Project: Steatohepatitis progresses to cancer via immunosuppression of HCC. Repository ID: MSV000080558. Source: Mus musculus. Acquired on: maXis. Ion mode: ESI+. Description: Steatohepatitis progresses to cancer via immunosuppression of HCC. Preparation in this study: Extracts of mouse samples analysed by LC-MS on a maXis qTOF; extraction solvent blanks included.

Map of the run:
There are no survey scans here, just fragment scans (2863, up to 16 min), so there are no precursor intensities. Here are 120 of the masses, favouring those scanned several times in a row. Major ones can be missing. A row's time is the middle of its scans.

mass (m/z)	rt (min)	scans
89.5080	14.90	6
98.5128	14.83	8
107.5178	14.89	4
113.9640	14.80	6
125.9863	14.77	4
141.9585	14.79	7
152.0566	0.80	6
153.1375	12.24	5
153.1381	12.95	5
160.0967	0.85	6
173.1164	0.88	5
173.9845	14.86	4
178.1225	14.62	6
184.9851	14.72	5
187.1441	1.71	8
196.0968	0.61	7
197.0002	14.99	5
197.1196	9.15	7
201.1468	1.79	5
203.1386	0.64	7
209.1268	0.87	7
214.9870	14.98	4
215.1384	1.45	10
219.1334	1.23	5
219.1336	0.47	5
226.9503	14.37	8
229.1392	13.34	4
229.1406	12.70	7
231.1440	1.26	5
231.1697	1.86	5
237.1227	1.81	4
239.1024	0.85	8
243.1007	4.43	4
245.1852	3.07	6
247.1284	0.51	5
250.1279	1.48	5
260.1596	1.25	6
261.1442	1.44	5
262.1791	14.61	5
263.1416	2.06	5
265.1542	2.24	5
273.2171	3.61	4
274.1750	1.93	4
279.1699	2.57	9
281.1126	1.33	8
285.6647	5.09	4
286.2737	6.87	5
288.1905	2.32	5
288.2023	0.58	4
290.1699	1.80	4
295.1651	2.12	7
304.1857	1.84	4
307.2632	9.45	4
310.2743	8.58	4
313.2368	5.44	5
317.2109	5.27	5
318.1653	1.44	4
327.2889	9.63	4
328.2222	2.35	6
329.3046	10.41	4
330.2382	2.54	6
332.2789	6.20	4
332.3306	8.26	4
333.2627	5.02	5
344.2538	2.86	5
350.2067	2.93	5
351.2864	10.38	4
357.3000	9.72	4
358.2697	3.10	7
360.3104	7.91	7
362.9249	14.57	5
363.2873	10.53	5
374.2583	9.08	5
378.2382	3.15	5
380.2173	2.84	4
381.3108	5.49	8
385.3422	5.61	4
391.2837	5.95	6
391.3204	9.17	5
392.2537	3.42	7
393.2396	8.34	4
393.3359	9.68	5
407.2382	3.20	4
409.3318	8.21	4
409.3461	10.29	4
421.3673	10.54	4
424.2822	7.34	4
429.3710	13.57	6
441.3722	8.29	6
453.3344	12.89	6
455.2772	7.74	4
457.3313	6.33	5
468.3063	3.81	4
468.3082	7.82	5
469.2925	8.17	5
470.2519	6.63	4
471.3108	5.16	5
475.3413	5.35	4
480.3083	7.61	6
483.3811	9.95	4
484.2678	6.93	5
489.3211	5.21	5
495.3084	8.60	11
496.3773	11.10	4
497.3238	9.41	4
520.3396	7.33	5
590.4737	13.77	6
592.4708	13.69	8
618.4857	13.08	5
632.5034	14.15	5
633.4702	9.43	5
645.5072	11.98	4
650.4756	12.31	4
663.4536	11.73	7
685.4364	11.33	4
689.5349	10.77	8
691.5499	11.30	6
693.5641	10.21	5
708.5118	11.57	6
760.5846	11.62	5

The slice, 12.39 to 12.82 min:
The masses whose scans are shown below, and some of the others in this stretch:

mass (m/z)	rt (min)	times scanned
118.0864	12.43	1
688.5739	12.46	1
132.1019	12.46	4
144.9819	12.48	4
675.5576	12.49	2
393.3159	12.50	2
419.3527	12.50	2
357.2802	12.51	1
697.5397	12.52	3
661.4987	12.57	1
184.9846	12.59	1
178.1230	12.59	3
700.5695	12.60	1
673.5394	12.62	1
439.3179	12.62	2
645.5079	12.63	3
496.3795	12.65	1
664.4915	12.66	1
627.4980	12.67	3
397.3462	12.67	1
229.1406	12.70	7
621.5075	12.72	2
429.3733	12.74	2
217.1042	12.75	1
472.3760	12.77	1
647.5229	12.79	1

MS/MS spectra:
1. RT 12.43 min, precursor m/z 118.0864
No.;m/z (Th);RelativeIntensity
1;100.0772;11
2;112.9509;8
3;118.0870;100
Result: Tentative composition C5H12NO2+. A better scan would help confirm this.

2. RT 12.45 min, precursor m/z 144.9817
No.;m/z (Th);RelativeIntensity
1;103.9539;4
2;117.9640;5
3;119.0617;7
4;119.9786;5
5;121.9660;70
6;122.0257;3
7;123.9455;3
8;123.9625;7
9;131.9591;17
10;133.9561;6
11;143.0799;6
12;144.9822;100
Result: Likely inorganic or metal-containing ion.

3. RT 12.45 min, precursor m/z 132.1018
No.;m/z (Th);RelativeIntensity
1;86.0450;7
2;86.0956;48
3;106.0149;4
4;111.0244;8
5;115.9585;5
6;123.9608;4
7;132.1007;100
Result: Likely formula C6H13NO2 ([M+H]+, ion C6H14NO2+). Likely class: Carboxylic acids and derivatives. A better scan would help confirm this.
Peak assignments:
  86.0956 C5H12N+ loss of CH2O2
  132.1007 C6H14NO2+ (precursor)
Possible structures for C6H13NO2 [M+H]+ (probability):
  27% Isoleucine, CCC(C)C(N)C(=O)O
  4% Leucine, CC(C)CC(N)C(=O)O
  69% other

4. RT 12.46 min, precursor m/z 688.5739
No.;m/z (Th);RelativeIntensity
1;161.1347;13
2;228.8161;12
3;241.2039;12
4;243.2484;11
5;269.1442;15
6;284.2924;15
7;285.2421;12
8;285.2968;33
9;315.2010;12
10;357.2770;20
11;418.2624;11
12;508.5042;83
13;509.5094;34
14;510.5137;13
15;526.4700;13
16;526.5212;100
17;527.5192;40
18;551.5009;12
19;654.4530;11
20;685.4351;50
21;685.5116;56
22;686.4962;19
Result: Tentative composition C39H78NO8+. A better scan would help confirm this.

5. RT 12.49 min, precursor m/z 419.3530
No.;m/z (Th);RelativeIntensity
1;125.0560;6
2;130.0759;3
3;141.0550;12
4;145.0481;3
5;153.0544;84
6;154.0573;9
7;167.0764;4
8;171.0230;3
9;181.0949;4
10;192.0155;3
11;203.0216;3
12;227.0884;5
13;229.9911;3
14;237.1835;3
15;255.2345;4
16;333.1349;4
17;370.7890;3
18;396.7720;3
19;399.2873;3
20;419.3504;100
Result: Tentative composition C27H47O3+. A better scan would help confirm this.
Peak assignments:
  141.0550 C7H9O3+
  153.0544 C8H9O3+
  419.3504 C27H47O3+ (precursor)

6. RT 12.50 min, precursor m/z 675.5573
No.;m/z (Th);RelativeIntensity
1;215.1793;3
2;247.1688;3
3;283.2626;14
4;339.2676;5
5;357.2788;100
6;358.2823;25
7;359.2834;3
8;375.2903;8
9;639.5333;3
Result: Likely formula C42H74O6 ([M+H]+, ion C42H75O6+). Likely class: Steroids and steroid derivatives.
Peak assignments:
  283.2626 C18H35O2+
  339.2676 C24H35O+
  357.2788 C24H37O2+
  375.2903 C24H39O3+
Possible structures for C42H74O6 [M+H]+ (probability):
  8% CCCCCCC(O)CCCCCCCCCCC(=O)OC1CCC2(C)C(CCC3C2CC(O)C2(C)C(C(C)CCC(=O)O)CCC32)C1 (in silico)
  6% CCCCCCC(O)CCCCCCCCCCC(=O)OC1CCC2(C)C(C1)CC(O)C1C2CCC2(C)C(C(C)CCC(=O)O)CCC12 (in silico)
  86% other

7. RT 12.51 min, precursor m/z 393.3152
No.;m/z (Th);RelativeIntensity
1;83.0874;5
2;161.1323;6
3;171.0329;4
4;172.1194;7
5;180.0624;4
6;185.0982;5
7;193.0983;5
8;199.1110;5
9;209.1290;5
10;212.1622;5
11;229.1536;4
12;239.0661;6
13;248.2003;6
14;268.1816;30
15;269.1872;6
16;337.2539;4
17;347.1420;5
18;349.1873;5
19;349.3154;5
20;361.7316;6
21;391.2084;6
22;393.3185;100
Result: Mass differences fit C4H8 to 337.2539. By mass alone: 161.1323 C12H17+.

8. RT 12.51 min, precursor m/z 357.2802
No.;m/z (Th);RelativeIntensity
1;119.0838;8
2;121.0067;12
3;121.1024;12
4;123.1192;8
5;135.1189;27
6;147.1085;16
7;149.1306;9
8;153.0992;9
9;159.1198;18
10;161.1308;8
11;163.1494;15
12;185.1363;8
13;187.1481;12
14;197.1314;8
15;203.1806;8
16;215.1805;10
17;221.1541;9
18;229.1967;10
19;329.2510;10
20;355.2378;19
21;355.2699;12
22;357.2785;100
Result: Tentative composition C24H37O2+. Possibly formed in the source.

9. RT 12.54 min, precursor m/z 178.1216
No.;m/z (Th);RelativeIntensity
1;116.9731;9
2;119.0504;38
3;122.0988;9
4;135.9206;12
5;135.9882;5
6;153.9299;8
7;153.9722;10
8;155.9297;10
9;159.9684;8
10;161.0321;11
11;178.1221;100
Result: Tentative composition C11H16NO+. A better scan would help confirm this.

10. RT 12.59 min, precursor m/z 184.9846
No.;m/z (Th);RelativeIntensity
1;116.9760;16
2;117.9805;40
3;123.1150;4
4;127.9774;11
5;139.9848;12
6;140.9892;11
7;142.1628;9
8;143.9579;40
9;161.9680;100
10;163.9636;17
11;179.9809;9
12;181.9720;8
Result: Likely inorganic or metal-containing ion.

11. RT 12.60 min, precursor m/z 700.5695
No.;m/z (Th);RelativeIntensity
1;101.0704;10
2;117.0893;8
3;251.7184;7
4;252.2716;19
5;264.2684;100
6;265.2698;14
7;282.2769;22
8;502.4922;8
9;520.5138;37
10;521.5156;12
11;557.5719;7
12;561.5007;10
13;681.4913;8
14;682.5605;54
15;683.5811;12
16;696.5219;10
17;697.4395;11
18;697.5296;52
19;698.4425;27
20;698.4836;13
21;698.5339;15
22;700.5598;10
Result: [M+H]+ of HexCer 18:1;O2/16:0, C40H77NO8 (rule-based lipid annotation). Double-bond positions are not determined.
Peak assignments:
  264.2684 C18H34N+
  682.5605 C40H76NO7+ loss of H2O

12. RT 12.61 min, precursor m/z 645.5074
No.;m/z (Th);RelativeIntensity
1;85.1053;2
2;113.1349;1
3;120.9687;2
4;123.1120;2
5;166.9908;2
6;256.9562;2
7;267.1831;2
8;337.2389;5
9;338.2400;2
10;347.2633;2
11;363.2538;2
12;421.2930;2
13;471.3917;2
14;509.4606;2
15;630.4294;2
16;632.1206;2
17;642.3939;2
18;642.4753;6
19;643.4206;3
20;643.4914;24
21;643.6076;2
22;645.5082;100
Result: Tentative composition C40H69O6+.

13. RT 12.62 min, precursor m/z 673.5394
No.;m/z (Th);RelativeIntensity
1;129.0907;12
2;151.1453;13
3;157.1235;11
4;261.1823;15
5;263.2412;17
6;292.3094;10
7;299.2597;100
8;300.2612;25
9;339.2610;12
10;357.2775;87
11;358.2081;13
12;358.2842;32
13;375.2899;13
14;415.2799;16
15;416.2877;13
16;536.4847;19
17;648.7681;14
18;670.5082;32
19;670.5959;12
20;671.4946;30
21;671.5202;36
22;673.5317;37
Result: Tentative composition C42H73O6+. This spectrum alone may not be enough to confirm it.

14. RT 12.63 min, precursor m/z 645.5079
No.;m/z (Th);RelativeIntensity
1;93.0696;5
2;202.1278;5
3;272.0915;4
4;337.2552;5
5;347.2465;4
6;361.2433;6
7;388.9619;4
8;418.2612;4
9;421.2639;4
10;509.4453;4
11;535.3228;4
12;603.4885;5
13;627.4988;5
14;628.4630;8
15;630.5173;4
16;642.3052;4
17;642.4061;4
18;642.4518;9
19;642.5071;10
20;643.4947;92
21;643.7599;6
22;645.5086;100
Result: Tentative composition C40H69O6+.

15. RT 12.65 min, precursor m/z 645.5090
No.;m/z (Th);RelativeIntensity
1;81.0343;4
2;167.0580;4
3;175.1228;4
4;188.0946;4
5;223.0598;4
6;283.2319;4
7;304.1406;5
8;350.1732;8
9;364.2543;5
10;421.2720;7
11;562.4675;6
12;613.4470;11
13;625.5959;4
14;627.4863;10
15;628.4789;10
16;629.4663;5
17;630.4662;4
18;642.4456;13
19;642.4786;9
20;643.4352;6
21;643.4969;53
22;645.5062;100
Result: Tentative composition C40H69O6+. A better scan would help confirm this.

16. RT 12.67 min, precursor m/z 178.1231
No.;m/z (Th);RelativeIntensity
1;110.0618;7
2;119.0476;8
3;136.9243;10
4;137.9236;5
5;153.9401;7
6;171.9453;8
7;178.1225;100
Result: Tentative composition C11H16NO+. A better scan would help confirm this.

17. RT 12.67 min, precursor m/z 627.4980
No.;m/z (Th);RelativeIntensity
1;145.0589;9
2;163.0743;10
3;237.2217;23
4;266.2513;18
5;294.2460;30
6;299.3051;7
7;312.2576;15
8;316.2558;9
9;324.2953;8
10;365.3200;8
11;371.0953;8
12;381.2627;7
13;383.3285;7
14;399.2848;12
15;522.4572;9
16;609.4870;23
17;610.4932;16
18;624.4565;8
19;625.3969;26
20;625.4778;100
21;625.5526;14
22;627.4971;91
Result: Tentative composition C40H67O5+.

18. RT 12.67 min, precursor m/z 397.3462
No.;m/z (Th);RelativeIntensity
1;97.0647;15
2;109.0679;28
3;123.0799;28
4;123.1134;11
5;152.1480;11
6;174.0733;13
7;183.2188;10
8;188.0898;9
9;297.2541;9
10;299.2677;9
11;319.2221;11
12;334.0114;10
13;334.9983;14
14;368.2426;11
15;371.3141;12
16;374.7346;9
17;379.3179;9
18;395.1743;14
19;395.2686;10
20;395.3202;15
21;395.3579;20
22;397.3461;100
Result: Tentative composition C28H45O+. Much of the strong signal is not assigned to this ion.

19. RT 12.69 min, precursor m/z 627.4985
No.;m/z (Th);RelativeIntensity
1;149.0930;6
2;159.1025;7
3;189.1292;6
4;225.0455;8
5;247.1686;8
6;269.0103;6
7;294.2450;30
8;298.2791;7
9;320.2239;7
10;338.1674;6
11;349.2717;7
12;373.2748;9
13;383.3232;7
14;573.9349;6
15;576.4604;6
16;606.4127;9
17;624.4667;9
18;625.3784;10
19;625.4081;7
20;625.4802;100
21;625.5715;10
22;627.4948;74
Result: Tentative composition C40H67O5+.

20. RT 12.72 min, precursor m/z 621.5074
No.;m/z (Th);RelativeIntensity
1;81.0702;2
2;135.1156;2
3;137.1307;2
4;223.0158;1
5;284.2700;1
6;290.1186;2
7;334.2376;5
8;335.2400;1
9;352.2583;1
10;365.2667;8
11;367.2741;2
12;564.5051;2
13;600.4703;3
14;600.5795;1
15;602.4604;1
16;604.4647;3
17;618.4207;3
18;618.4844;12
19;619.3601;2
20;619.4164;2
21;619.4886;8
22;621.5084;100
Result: Tentative composition C38H69O6+. This ion alone may not settle the call.

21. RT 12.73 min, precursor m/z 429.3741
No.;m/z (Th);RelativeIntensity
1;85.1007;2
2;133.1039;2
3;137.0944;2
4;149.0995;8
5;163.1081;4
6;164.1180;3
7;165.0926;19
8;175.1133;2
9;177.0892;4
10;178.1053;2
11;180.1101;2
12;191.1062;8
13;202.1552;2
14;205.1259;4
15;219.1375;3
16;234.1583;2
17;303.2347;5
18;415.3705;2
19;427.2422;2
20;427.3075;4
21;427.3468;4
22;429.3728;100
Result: The ion is C29H49O2+. A better scan would help confirm this.

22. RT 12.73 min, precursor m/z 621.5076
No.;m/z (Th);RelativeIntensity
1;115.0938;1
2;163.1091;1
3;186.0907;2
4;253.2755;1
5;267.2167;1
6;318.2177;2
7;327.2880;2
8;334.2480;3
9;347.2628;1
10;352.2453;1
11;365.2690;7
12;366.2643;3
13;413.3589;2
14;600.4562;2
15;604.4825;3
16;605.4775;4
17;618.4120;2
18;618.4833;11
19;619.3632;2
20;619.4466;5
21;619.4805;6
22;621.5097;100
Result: Mass differences fit NH3 to 604.4825.

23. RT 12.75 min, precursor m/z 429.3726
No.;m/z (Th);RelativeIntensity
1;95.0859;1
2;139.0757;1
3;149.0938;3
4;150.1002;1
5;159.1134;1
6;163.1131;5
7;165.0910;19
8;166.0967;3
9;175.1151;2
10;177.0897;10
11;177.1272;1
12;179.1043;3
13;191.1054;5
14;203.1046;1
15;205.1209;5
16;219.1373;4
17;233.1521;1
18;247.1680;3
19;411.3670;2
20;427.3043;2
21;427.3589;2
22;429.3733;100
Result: The ion is C29H49O2+. A better scan would help confirm this.
Peak assignments:
  95.0859 C7H11+
  139.0757 C8H11O2+
  165.0910 C10H13O2+
  177.0897 C11H13O2+
  177.1272 C12H17O+
  191.1054 C12H15O2+
  219.1373 C14H19O2+
  233.1521 C15H21O2+
  247.1680 C16H23O2+
  429.3733 C29H49O2+ (precursor)

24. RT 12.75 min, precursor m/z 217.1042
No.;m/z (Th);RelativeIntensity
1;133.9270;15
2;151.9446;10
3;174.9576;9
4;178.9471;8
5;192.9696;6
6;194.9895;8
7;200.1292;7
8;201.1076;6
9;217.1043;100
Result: Likely inorganic or metal-containing ion. A better scan would help confirm this.

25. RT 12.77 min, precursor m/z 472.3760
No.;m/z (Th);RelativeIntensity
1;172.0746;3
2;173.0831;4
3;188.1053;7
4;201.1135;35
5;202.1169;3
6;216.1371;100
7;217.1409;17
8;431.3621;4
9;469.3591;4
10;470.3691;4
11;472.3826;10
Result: Tentative composition C30H50NO3+.
Peak assignments:
  201.1135 C13H15NO+•
  216.1371 C14H18NO+
  472.3826 C30H50NO3+ (precursor)

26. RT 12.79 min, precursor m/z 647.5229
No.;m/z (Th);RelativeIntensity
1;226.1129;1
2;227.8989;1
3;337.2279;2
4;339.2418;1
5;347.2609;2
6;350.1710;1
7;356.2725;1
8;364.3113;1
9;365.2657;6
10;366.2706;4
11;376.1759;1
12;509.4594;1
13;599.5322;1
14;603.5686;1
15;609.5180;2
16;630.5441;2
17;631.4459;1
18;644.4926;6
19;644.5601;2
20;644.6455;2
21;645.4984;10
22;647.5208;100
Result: Tentative composition C40H71O6+. A better scan would help confirm this.

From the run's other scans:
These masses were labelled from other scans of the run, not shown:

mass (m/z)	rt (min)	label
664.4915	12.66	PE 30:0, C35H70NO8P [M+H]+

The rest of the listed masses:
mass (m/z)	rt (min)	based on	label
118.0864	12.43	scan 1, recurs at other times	tentatively C5H12NO2+ (perhaps background, or a peak's tail)
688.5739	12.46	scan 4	tentatively C39H78NO8+
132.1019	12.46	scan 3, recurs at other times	probably C6H13NO2 [M+H]+ (perhaps background, or a peak's tail)
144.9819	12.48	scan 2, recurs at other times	probably an inorganic or metal-containing ion (perhaps background, or a peak's tail)
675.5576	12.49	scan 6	probably C42H74O6 [M+H]+
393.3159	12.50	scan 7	unlabelled
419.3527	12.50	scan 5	tentatively C27H47O3+
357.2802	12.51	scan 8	tentatively C24H37O2+
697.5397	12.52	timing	probably [M+Na]+ of the molecule that gives 675.5576 (C42H74O6)
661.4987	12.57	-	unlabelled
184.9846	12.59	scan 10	probably an inorganic or metal-containing ion
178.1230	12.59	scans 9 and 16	tentatively C11H16NO+
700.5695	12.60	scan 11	HexCer 18:1;O2/16:0, C40H77NO8 [M+H]+
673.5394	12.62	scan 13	tentatively C42H73O6+
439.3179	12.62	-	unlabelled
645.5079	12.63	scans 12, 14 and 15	tentatively C40H69O6+
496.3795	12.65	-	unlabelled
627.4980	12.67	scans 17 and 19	tentatively C40H67O5+
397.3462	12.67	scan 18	tentatively C28H45O+ (the spectrum may be mixed)
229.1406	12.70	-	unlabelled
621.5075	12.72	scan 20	tentatively C38H69O6+
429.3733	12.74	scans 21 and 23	probably C29H49O2+
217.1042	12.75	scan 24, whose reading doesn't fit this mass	unlabelled
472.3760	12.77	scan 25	tentatively C30H50NO3+
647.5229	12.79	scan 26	tentatively C40H71O6+

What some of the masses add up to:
- At 12.49 min, 2 masses probably come from one molecule, C42H74O6: 675.5576 [M+H]+ and 697.5397 [M+Na]+.